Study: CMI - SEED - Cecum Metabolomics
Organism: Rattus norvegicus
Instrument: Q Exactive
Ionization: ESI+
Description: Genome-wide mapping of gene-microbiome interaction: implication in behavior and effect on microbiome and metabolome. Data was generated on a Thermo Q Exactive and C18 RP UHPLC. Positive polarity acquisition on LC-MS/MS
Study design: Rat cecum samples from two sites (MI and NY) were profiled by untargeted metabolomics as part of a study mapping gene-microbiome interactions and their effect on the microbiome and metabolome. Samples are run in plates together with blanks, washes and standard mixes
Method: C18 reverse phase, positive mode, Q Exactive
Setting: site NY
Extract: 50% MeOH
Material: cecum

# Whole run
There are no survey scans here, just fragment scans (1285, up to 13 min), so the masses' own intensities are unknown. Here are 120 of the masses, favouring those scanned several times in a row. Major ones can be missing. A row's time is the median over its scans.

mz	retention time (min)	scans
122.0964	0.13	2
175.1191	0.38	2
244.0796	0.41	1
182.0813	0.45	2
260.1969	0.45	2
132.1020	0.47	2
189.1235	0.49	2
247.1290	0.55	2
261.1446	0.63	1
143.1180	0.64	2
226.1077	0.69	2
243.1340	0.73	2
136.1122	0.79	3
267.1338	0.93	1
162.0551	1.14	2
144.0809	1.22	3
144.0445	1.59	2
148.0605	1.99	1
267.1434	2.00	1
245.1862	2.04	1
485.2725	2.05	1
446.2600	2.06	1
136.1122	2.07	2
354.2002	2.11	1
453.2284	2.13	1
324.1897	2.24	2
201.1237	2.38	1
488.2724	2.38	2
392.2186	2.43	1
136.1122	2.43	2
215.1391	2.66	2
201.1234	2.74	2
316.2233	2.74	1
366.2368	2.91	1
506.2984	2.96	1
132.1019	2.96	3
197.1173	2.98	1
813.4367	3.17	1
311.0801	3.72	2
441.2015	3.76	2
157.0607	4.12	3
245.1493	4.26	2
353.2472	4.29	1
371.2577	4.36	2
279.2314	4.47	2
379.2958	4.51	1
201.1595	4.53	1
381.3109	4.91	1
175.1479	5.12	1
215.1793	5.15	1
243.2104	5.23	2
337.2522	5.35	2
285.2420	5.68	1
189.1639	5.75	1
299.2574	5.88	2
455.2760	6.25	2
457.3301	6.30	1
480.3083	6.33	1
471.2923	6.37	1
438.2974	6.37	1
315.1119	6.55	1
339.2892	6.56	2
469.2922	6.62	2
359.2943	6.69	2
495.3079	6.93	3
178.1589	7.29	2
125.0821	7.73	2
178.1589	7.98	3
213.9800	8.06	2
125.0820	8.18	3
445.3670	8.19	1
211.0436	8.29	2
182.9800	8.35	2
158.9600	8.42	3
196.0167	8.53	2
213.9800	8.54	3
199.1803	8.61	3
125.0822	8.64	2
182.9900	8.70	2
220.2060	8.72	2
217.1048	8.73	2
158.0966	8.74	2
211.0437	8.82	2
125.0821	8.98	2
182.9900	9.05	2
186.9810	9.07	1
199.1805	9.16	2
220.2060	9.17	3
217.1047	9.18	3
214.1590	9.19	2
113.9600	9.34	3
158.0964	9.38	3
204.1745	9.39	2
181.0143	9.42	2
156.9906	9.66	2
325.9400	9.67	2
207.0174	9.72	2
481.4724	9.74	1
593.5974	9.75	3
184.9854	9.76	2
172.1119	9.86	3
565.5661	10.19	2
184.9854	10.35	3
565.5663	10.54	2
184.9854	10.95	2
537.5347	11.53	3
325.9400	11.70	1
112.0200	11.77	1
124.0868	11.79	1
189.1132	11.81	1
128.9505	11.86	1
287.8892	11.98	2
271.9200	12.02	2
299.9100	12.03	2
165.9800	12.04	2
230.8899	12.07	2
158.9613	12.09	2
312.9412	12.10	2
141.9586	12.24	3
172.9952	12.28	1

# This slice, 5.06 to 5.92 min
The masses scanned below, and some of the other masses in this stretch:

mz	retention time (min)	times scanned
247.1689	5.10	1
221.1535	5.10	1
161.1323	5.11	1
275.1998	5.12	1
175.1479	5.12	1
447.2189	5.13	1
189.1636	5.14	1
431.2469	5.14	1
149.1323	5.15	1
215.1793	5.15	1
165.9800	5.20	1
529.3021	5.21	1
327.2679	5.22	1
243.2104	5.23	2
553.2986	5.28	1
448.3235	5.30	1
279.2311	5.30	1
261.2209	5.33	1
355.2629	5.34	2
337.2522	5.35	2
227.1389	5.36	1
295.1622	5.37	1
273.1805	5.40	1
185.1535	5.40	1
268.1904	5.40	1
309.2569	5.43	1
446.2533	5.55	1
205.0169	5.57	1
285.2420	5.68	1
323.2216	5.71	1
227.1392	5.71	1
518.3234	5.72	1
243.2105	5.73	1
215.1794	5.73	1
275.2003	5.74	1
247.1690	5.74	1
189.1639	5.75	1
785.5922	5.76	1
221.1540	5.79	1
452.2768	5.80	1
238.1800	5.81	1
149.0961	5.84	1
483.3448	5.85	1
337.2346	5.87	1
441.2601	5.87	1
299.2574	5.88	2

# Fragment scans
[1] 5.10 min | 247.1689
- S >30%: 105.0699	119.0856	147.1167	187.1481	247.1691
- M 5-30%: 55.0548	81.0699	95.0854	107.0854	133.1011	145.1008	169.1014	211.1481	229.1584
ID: Ion formula C16H23O2+; adduct and structure open. (p = 1.00).
Fragment ions:
m/z 247.1691 C16H23O2+ (precursor)
m/z 229.1584 C16H21O+ (H2O lost)
m/z 211.1481 C16H19+ (2 H2O lost)
m/z 187.1481 C14H19+ (C2H4O2 lost)
m/z 169.1014 C13H13+
m/z 147.1167 C11H15+
m/z 145.1008 C11H13+
m/z 133.1011 C10H13+
m/z 119.0856 C9H11+
m/z 107.0854 C8H11+
m/z 105.0699 C8H9+
m/z 95.0854 C7H11+
m/z 81.0699 C6H9+
m/z 55.0548 C4H7+

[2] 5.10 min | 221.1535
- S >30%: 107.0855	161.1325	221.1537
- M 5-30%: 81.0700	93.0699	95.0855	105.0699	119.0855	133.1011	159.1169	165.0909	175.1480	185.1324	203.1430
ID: Ion formula C14H21O2+; adduct and structure open. (p = 1.00).
Fragment ions:
m/z 221.1537 C14H21O2+ (precursor)
m/z 203.1430 C14H19O+ (H2O lost)
m/z 185.1324 C14H17+ (2 H2O lost)
m/z 175.1480 C13H19+ (CH2O2 lost)
m/z 165.0909 C10H13O2+ (C4H8 lost)
m/z 161.1325 C12H17+ (C2H4O2 lost)
m/z 159.1169 C12H15+ (C2H6O2 lost)
m/z 133.1011 C10H13+ (C4H8O2 lost)
m/z 119.0855 C9H11+
m/z 107.0855 C8H11+
m/z 105.0699 C8H9+
m/z 95.0855 C7H11+
m/z 93.0699 C7H9+
m/z 81.0700 C6H9+

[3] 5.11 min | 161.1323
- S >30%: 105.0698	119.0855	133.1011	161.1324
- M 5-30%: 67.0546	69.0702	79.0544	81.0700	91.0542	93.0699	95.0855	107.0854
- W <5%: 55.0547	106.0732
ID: Ion formula C12H17+; adduct and structure open. (p = 0.99).
Fragment ions:
m/z 161.1324 C12H17+ (precursor)
m/z 133.1011 C10H13+ (C2H4 lost)
m/z 119.0855 C9H11+ (C3H6 lost)
m/z 107.0854 C8H11+ (C4H6 lost)
m/z 105.0698 C8H9+ (C4H8 lost)
m/z 95.0855 C7H11+ (C5H6 lost)
m/z 93.0699 C7H9+ (C5H8 lost)
m/z 91.0542 C7H7+ (C5H10 lost)
m/z 81.0700 C6H9+ (C6H8 lost)
m/z 79.0544 C6H7+ (C6H10 lost)
m/z 69.0702 C5H9+ (C7H8 lost)
m/z 67.0546 C5H7+ (C7H10 lost)
m/z 55.0547 C4H7+

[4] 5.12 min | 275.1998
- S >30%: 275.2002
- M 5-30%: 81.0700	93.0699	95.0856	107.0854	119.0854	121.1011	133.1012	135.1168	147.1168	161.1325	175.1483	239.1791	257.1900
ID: Level 4: C18H27O2+.
Fragment ions:
m/z 275.2002 C18H27O2+ (precursor)
m/z 257.1900 C18H25O+ (H2O lost)
m/z 239.1791 C18H23+ (2 H2O lost)
m/z 175.1483 C13H19+
m/z 161.1325 C12H17+
m/z 147.1168 C11H15+
m/z 135.1168 C10H15+
m/z 133.1012 C10H13+
m/z 121.1011 C9H13+
m/z 119.0854 C9H11+
m/z 107.0854 C8H11+
m/z 95.0856 C7H11+
m/z 93.0699 C7H9+
m/z 81.0700 C6H9+

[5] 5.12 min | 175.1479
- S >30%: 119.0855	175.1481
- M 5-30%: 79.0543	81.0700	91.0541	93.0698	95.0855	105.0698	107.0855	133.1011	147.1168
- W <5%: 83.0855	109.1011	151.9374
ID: Ion formula C13H19+; adduct and structure open. (p = 1.00).
Fragment ions:
m/z 175.1481 C13H19+ (precursor)
m/z 147.1168 C11H15+ (C2H4 lost)
m/z 133.1011 C10H13+ (C3H6 lost)
m/z 119.0855 C9H11+ (C4H8 lost)
m/z 109.1011 C8H13+ (C5H6 lost)
m/z 107.0855 C8H11+ (C5H8 lost)
m/z 105.0698 C8H9+ (C5H10 lost)
m/z 95.0855 C7H11+ (C6H8 lost)
m/z 93.0698 C7H9+ (C6H10 lost)
m/z 91.0541 C7H7+ (C6H12 lost)
m/z 83.0855 C6H11+ (C7H8 lost)
m/z 81.0700 C6H9+ (C7H10 lost)
m/z 79.0543 C6H7+ (C7H12 lost)

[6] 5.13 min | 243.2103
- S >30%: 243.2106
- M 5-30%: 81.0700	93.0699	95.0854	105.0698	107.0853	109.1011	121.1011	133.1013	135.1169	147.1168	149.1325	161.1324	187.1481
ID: Ion formula C18H27+; adduct and structure open. (p = 1.00).
Fragment ions:
m/z 243.2106 C18H27+ (precursor)
m/z 187.1481 C14H19+ (C4H8 lost)
m/z 161.1324 C12H17+ (C6H10 lost)
m/z 149.1325 C11H17+ (C7H10 lost)
m/z 147.1168 C11H15+ (C7H12 lost)
m/z 135.1169 C10H15+
m/z 133.1013 C10H13+
m/z 121.1011 C9H13+
m/z 109.1011 C8H13+
m/z 107.0853 C8H11+
m/z 105.0698 C8H9+
m/z 95.0854 C7H11+
m/z 93.0699 C7H9+
m/z 81.0700 C6H9+

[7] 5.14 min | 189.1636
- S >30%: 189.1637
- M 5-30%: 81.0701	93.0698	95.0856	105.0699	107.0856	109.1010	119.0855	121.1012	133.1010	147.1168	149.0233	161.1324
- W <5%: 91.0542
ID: Ion formula C14H21+; adduct and structure open. (p = 1.00).
Fragment ions:
m/z 189.1637 C14H21+ (precursor)
m/z 161.1324 C12H17+ (C2H4 lost)
m/z 147.1168 C11H15+ (C3H6 lost)
m/z 133.1010 C10H13+ (C4H8 lost)
m/z 121.1012 C9H13+ (C5H8 lost)
m/z 119.0855 C9H11+ (C5H10 lost)
m/z 109.1010 C8H13+ (C6H8 lost)
m/z 107.0856 C8H11+ (C6H10 lost)
m/z 105.0699 C8H9+ (C6H12 lost)
m/z 95.0856 C7H11+ (C7H10 lost)
m/z 93.0698 C7H9+ (C7H12 lost)
m/z 91.0542 C7H7+ (C7H14 lost)
m/z 81.0701 C6H9+

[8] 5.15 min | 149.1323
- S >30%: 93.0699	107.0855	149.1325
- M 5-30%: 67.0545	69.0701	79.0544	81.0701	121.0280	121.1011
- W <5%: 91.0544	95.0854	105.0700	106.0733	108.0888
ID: Ion formula C11H17+; adduct and structure open. (p = 1.00).
Fragment ions:
m/z 149.1325 C11H17+ (precursor)
m/z 121.1011 C9H13+ (C2H4 lost)
m/z 107.0855 C8H11+ (C3H6 lost)
m/z 93.0699 C7H9+ (C4H8 lost)
m/z 91.0544 C7H7+ (C4H10 lost)
m/z 81.0701 C6H9+ (C5H8 lost)
m/z 79.0544 C6H7+ (C5H10 lost)
m/z 69.0701 C5H9+ (C6H8 lost)
m/z 67.0545 C5H7+ (C6H10 lost)

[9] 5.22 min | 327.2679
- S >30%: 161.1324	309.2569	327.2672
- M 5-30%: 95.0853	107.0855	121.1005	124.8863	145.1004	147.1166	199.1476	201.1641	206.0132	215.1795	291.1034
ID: Ion formula C23H35O+; adduct and structure open. (p = 0.98). Likely class: Steroids and steroid derivatives.
Fragment ions:
m/z 327.2672 C23H35O+ (precursor)
m/z 309.2569 C23H33+ (H2O lost)
m/z 215.1795 C16H23+
m/z 201.1641 C15H21+
m/z 199.1476 C15H19+
m/z 161.1324 C12H17+
m/z 147.1166 C11H15+
m/z 145.1004 C11H13+
m/z 121.1005 C9H13+
m/z 107.0855 C8H11+
m/z 95.0853 C7H11+

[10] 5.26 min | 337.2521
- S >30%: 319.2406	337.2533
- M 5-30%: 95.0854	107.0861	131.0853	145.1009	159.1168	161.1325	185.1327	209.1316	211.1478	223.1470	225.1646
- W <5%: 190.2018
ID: Tentative composition C24H33O+. (p = 0.84).
Fragment ions:
m/z 337.2533 C24H33O+ (precursor)
m/z 319.2406 C24H31+ (H2O lost)
m/z 225.1646 C17H21+
m/z 211.1478 C16H19+
m/z 209.1316 C16H17+
m/z 185.1327 C14H17+
m/z 161.1325 C12H17+
m/z 159.1168 C12H15+
m/z 145.1009 C11H13+
m/z 131.0853 C10H11+
m/z 107.0861 C8H11+
m/z 95.0854 C7H11+

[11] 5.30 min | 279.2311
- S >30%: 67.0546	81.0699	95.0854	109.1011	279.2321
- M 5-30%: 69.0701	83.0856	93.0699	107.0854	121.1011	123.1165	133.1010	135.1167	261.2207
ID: Ion formula C18H31O2+; adduct and structure open. (p = 1.00). Likely class: Fatty Acyls.
Fragment ions:
m/z 279.2321 C18H31O2+ (precursor)
m/z 261.2207 C18H29O+ (H2O lost)
m/z 135.1167 C10H15+
m/z 133.1010 C10H13+
m/z 123.1165 C9H15+
m/z 121.1011 C9H13+
m/z 109.1011 C8H13+
m/z 107.0854 C8H11+
m/z 95.0854 C7H11+
m/z 93.0699 C7H9+
m/z 83.0856 C6H11+
m/z 81.0699 C6H9+
m/z 69.0701 C5H9+
m/z 67.0546 C5H7+

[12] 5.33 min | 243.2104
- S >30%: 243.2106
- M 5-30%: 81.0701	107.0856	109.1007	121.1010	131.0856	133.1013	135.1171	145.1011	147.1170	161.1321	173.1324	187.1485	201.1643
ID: Ion formula C18H27+; adduct and structure open. (p = 1.00).
Fragment ions:
m/z 243.2106 C18H27+ (precursor)
m/z 201.1643 C15H21+ (C3H6 lost)
m/z 187.1485 C14H19+ (C4H8 lost)
m/z 173.1324 C13H17+ (C5H10 lost)
m/z 161.1321 C12H17+ (C6H10 lost)
m/z 147.1170 C11H15+ (C7H12 lost)
m/z 145.1011 C11H13+ (C7H14 lost)
m/z 135.1171 C10H15+
m/z 133.1013 C10H13+
m/z 131.0856 C10H11+
m/z 121.1010 C9H13+
m/z 109.1007 C8H13+
m/z 107.0856 C8H11+
m/z 81.0701 C6H9+

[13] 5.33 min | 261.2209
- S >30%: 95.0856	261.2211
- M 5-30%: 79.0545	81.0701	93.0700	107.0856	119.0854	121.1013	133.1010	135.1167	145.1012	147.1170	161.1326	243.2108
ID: Ion formula C18H29O+; adduct and structure open. (p = 1.00). Likely class: Fatty Acyls.
Fragment ions:
m/z 261.2211 C18H29O+ (precursor)
m/z 243.2108 C18H27+ (H2O lost)
m/z 161.1326 C12H17+
m/z 147.1170 C11H15+
m/z 145.1012 C11H13+
m/z 135.1167 C10H15+
m/z 133.1010 C10H13+
m/z 121.1013 C9H13+
m/z 119.0854 C9H11+
m/z 107.0856 C8H11+
m/z 95.0856 C7H11+
m/z 93.0700 C7H9+
m/z 81.0701 C6H9+
m/z 79.0545 C6H7+

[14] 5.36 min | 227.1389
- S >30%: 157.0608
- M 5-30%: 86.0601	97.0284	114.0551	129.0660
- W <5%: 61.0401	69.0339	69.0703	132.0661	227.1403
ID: Ion formula C11H19N2O3+; adduct and structure open. (p = 1.00). Likely class: Azolidines.
Fragment ions:
m/z 227.1403 C11H19N2O3+ (precursor)
m/z 157.0608 C6H9N2O3+ (C5H10 lost)
m/z 129.0660 C5H9N2O2+ (C6H10O lost)
m/z 114.0551 C5H8NO2+
m/z 97.0284 C5H5O2+
m/z 86.0601 C4H8NO+

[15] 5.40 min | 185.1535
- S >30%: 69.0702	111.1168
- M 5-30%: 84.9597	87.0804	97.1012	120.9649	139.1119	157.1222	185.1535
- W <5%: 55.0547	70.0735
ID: Ion formula C11H21O2+; adduct and structure open. (p = 1.00).
Fragment ions:
m/z 185.1535 C11H21O2+ (precursor)
m/z 157.1222 C9H17O2+ (C2H4 lost)
m/z 139.1119 C9H15O+ (C2H6O lost)
m/z 111.1168 C8H15+ (C3H6O2 lost)
m/z 97.1012 C7H13+ (C4H8O2 lost)
m/z 87.0804 C5H11O+ (C6H10O lost)
m/z 69.0702 C5H9+
m/z 55.0547 C4H7+

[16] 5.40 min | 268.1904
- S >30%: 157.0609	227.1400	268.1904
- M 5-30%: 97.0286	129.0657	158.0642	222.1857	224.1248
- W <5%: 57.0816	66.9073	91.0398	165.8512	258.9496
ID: Ion formula C15H26NO3+; adduct and structure open. This scan alone may not settle the call. Some main peaks are unassigned, so the spectrum may be mixed.

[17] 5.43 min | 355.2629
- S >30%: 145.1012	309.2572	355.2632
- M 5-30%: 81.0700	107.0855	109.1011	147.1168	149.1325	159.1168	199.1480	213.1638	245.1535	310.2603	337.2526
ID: Ion formula C24H35O2+; adduct and structure open. (p = 1.00). Likely class: Steroids and steroid derivatives.
Fragment ions:
m/z 355.2632 C24H35O2+ (precursor)
m/z 337.2526 C24H33O+ (H2O lost)
m/z 309.2572 C23H33+ (CH2O2 lost)
m/z 245.1535 C16H21O2+
m/z 213.1638 C16H21+
m/z 199.1480 C15H19+
m/z 159.1168 C12H15+
m/z 149.1325 C11H17+
m/z 147.1168 C11H15+
m/z 145.1012 C11H13+
m/z 109.1011 C8H13+
m/z 107.0855 C8H11+
m/z 81.0700 C6H9+

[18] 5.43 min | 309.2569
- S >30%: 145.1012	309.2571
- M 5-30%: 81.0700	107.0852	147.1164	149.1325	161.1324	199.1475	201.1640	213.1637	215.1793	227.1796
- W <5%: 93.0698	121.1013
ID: Ion formula C23H33+; adduct and structure open. May be an in-source fragment. (p = 0.97).
Fragment ions:
m/z 309.2571 C23H33+ (precursor)
m/z 227.1796 C17H23+ (C6H10 lost)
m/z 215.1793 C16H23+ (C7H10 lost)
m/z 213.1637 C16H21+ (C7H12 lost)
m/z 201.1640 C15H21+
m/z 199.1475 C15H19+
m/z 161.1324 C12H17+
m/z 149.1325 C11H17+
m/z 147.1164 C11H15+
m/z 145.1012 C11H13+
m/z 121.1013 C9H13+
m/z 107.0852 C8H11+
m/z 93.0698 C7H9+
m/z 81.0700 C6H9+

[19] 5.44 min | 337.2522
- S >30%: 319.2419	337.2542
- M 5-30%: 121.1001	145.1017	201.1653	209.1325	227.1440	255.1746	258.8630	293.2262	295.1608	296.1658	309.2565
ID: Tentative composition C24H33O+. (p = 0.67).
Fragment ions:
m/z 337.2542 C24H33O+ (precursor)
m/z 319.2419 C24H31+ (H2O lost)
m/z 309.2565 C23H33+ (CO lost)
m/z 293.2262 C22H29+ (C2H4O lost)
m/z 255.1746 C18H23O+ (C6H10 lost)
m/z 227.1440 C16H19O+
m/z 209.1325 C16H17+
m/z 145.1017 C11H13+

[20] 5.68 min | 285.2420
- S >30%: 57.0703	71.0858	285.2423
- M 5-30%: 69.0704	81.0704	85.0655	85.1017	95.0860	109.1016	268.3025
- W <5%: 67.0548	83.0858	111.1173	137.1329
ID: Lipid MG 14:0 (C17H34O4, [M+H-H2O]+), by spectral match. Compound class: monoacylglycerol.
Fragment ions:
m/z 285.2423 C17H33O3+ (precursor)
m/z 137.1329 C10H17+
m/z 111.1173 C8H15+
m/z 109.1016 C8H13+
m/z 95.0860 C7H11+
m/z 85.1017 C6H13+
m/z 85.0655 C5H9O+
m/z 83.0858 C6H11+
m/z 81.0704 C6H9+
m/z 71.0858 C5H11+
m/z 69.0704 C5H9+
m/z 67.0548 C5H7+
m/z 57.0703 C4H9+

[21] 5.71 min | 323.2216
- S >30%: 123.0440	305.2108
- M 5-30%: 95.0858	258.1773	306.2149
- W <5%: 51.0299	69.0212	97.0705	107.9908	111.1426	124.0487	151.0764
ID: Likely formula C19H30O4 ([M+H]+, ion C19H31O4+). (p = 0.94).
Fragment ions:
m/z 305.2108 C19H29O3+ (H2O lost)
m/z 123.0440 C7H7O2+
m/z 95.0858 C7H11+
Ranked candidates for C19H30O4 [M+H]+:
O=C(O)CCCCCCCCCCCCc1cc(O)cc(O)c1 (in silico) 0.17
other 0.83

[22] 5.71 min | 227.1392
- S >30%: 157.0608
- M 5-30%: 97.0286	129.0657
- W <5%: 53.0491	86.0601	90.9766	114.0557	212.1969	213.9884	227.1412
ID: Likely formula C11H18N2O3 ([M+H]+, ion C11H19N2O3+). (p = 1.00). Likely class: Azolidines.
Fragment ions:
m/z 227.1412 C11H19N2O3+ (precursor)
m/z 157.0608 C6H9N2O3+ (C5H10 lost)
m/z 129.0657 C5H9N2O2+ (C6H10O lost)
m/z 114.0557 C5H8NO2+
m/z 97.0286 C5H5O2+
m/z 86.0601 C4H8NO+

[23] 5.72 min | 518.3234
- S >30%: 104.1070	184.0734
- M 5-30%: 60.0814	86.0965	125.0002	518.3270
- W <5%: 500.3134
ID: [M+H]+ of LPC 18:3, C26H48NO7P (rule-based lipid annotation).
Fragment ions:
m/z 518.3270 C26H49NO7P+ (precursor)
m/z 500.3134 C26H47NO6P+ (H2O lost)
m/z 184.0734 C5H15NO4P+
m/z 125.0002 C2H6O4P+
m/z 104.1070 C5H14NO+
m/z 86.0965 C5H12N+
m/z 60.0814 C3H10N+

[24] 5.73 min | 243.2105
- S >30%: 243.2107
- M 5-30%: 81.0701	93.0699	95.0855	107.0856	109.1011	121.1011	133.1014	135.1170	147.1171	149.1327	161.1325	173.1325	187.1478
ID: Ion formula C18H27+; adduct and structure open. (p = 1.00).
Fragment ions:
m/z 243.2107 C18H27+ (precursor)
m/z 187.1478 C14H19+ (C4H8 lost)
m/z 173.1325 C13H17+ (C5H10 lost)
m/z 161.1325 C12H17+ (C6H10 lost)
m/z 149.1327 C11H17+ (C7H10 lost)
m/z 147.1171 C11H15+ (C7H12 lost)
m/z 135.1170 C10H15+
m/z 133.1014 C10H13+
m/z 121.1011 C9H13+
m/z 109.1011 C8H13+
m/z 107.0856 C8H11+
m/z 95.0855 C7H11+
m/z 93.0699 C7H9+
m/z 81.0701 C6H9+

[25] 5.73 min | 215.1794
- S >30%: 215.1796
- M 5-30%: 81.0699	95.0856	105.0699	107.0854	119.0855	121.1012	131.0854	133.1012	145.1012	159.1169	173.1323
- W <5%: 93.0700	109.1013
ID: Ion formula C16H23+; adduct and structure open. (p = 1.00).
Fragment ions:
m/z 215.1796 C16H23+ (precursor)
m/z 173.1323 C13H17+ (C3H6 lost)
m/z 159.1169 C12H15+ (C4H8 lost)
m/z 145.1012 C11H13+ (C5H10 lost)
m/z 133.1012 C10H13+ (C6H10 lost)
m/z 131.0854 C10H11+ (C6H12 lost)
m/z 121.1012 C9H13+ (C7H10 lost)
m/z 119.0855 C9H11+ (C7H12 lost)
m/z 109.1013 C8H13+
m/z 107.0854 C8H11+
m/z 105.0699 C8H9+
m/z 95.0856 C7H11+
m/z 93.0700 C7H9+
m/z 81.0699 C6H9+

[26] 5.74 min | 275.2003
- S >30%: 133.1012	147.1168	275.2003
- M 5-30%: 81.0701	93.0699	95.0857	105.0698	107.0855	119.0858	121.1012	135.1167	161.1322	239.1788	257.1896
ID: Ion formula C18H27O2+; adduct and structure open. (p = 1.00). Likely class: Fatty Acyls.
Fragment ions:
m/z 275.2003 C18H27O2+ (precursor)
m/z 257.1896 C18H25O+ (H2O lost)
m/z 239.1788 C18H23+ (2 H2O lost)
m/z 161.1322 C12H17+
m/z 147.1168 C11H15+
m/z 135.1167 C10H15+
m/z 133.1012 C10H13+
m/z 121.1012 C9H13+
m/z 119.0858 C9H11+
m/z 107.0855 C8H11+
m/z 105.0698 C8H9+
m/z 95.0857 C7H11+
m/z 93.0699 C7H9+
m/z 81.0701 C6H9+

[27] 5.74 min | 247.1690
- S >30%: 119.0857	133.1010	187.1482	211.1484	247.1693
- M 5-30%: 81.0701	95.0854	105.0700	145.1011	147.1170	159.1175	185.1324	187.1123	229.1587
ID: Ion formula C16H23O2+; adduct and structure open. (p = 1.00).
Fragment ions:
m/z 247.1693 C16H23O2+ (precursor)
m/z 229.1587 C16H21O+ (H2O lost)
m/z 211.1484 C16H19+ (2 H2O lost)
m/z 187.1482 C14H19+ (C2H4O2 lost)
m/z 187.1123 C13H15O+ (C3H8O lost)
m/z 185.1324 C14H17+ (C2H6O2 lost)
m/z 159.1175 C12H15+ (C4H8O2 lost)
m/z 147.1170 C11H15+
m/z 145.1011 C11H13+
m/z 133.1010 C10H13+
m/z 119.0857 C9H11+
m/z 105.0700 C8H9+
m/z 95.0854 C7H11+
m/z 81.0701 C6H9+

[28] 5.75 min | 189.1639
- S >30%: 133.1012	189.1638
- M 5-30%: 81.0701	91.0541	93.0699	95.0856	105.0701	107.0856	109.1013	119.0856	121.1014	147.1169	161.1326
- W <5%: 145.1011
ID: Ion formula C14H21+; adduct and structure open. (p = 1.00).
Fragment ions:
m/z 189.1638 C14H21+ (precursor)
m/z 161.1326 C12H17+ (C2H4 lost)
m/z 147.1169 C11H15+ (C3H6 lost)
m/z 145.1011 C11H13+ (C3H8 lost)
m/z 133.1012 C10H13+ (C4H8 lost)
m/z 121.1014 C9H13+ (C5H8 lost)
m/z 119.0856 C9H11+ (C5H10 lost)
m/z 109.1013 C8H13+ (C6H8 lost)
m/z 107.0856 C8H11+ (C6H10 lost)
m/z 105.0701 C8H9+ (C6H12 lost)
m/z 95.0856 C7H11+ (C7H10 lost)
m/z 93.0699 C7H9+ (C7H12 lost)
m/z 91.0541 C7H7+ (C7H14 lost)
m/z 81.0701 C6H9+

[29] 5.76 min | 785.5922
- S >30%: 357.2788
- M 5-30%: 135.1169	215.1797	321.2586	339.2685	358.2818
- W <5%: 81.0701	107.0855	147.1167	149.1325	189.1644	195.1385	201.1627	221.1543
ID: Ion formula C48H81O8+; adduct and structure open. (p = 1.00). Likely class: Steroids and steroid derivatives.
Fragment ions:
m/z 357.2788 C24H37O2+
m/z 339.2685 C24H35O+
m/z 321.2586 C24H33+
m/z 215.1797 C16H23+
m/z 189.1644 C14H21+
m/z 135.1169 C10H15+

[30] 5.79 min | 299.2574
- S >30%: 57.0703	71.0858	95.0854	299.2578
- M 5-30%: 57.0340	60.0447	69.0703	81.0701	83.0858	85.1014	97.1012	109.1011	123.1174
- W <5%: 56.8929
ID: Ion formula C18H35O3+; adduct and structure open. (p = 1.00). Likely class: Glycerolipids.
Fragment ions:
m/z 299.2578 C18H35O3+ (precursor)
m/z 123.1174 C9H15+
m/z 109.1011 C8H13+
m/z 97.1012 C7H13+
m/z 95.0854 C7H11+
m/z 85.1014 C6H13+
m/z 83.0858 C6H11+
m/z 81.0701 C6H9+
m/z 71.0858 C5H11+
m/z 69.0703 C5H9+
m/z 57.0703 C4H9+
m/z 57.0340 C3H5O+

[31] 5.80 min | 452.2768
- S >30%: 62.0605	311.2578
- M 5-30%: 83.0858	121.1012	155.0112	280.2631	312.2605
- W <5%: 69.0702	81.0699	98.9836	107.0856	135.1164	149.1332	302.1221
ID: [M+H]+ of LPE 16:1, C21H42NO7P (rule-based lipid annotation). The chain is known only by its carbons and double bonds.
Fragment ions:
m/z 311.2578 C19H35O3+
m/z 280.2631 C18H34NO+
m/z 155.0112 C3H8O5P+
m/z 121.1012 C9H13+
m/z 83.0858 C6H11+
m/z 81.0699 C6H9+
m/z 62.0605 C2H8NO+

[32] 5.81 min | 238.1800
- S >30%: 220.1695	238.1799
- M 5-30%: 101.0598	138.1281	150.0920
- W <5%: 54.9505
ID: Likely formula C14H23NO2 ([M+H]+, ion C14H24NO2+). (p = 0.84).
Fragment ions:
m/z 238.1799 C14H24NO2+ (precursor)
m/z 220.1695 C14H22NO+ (H2O lost)
m/z 150.0920 C9H12NO+ (C5H12O lost)
m/z 138.1281 C9H16N+
m/z 101.0598 C5H9O2+
Ranked candidates for C14H23NO2 [M+H]+:
2-(methylamino)-1-(3-pentoxyphenyl)ethanol, CCCCCOc1cccc(C(O)CNC)c1 0.09
Cc1oc(C2CCC(C)CC2)nc1C(C)(C)O 0.05
C=C(CC)CC12CCCN1C(=O)CCCC2O 0.03
other 0.83

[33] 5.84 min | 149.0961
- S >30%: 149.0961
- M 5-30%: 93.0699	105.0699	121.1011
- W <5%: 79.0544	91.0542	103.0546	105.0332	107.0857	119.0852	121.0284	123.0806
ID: Ion formula C10H13O+; adduct and structure open. (p = 1.00).
Fragment ions:
m/z 149.0961 C10H13O+ (precursor)
m/z 123.0806 C8H11O+ (C2H2 lost)
m/z 121.1011 C9H13+ (CO lost)
m/z 105.0699 C8H9+ (C2H4O lost)
m/z 105.0332 C7H5O+ (C3H8 lost)
m/z 93.0699 C7H9+ (C3H4O lost)
m/z 91.0542 C7H7+ (C3H6O lost)
m/z 79.0544 C6H7+ (C4H6O lost)

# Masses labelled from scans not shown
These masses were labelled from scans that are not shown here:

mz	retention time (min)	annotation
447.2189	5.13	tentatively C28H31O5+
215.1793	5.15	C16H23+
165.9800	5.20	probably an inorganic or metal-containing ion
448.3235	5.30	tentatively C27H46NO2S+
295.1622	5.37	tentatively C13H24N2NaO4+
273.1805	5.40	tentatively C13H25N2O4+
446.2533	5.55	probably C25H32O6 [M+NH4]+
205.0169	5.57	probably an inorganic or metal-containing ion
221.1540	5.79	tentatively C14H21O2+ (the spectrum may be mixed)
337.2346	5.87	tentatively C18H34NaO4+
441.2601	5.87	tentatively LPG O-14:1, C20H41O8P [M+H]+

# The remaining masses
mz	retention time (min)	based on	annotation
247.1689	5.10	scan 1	C16H23O2+
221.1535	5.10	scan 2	C14H21O2+
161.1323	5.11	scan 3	C12H17+
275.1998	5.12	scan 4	C18H27O2+
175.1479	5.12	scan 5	C13H19+
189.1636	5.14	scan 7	C14H21+
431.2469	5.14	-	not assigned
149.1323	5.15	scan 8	C11H17+
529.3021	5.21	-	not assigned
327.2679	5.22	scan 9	C23H35O+
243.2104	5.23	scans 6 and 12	C18H27+
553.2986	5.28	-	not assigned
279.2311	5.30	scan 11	C18H31O2+
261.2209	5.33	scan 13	C18H29O+
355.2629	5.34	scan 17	C24H35O2+
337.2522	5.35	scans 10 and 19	tentatively C24H33O+
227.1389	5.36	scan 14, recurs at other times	C11H19N2O3+ (perhaps background, or a peak's tail)
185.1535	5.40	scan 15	C11H21O2+
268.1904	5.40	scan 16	probably C15H26NO3+ (the spectrum may be mixed)
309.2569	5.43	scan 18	probably C23H33+
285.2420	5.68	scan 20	putatively MG 14:0, C17H34O4 [M+H-H2O]+
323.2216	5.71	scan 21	probably C19H30O4 [M+H]+
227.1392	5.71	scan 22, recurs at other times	probably C11H18N2O3 [M+H]+ (perhaps background, or a peak's tail)
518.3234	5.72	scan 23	LPC 18:3, C26H48NO7P [M+H]+
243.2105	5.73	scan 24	C18H27+
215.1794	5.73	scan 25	C16H23+
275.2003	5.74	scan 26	C18H27O2+
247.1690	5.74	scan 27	C16H23O2+
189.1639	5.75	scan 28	C14H21+
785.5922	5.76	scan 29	C48H81O8+
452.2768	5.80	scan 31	LPE 16:1, C21H42NO7P [M+H]+
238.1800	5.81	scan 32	probably C14H23NO2 [M+H]+
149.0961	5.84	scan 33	C10H13O+
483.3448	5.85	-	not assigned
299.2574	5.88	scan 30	C18H35O3+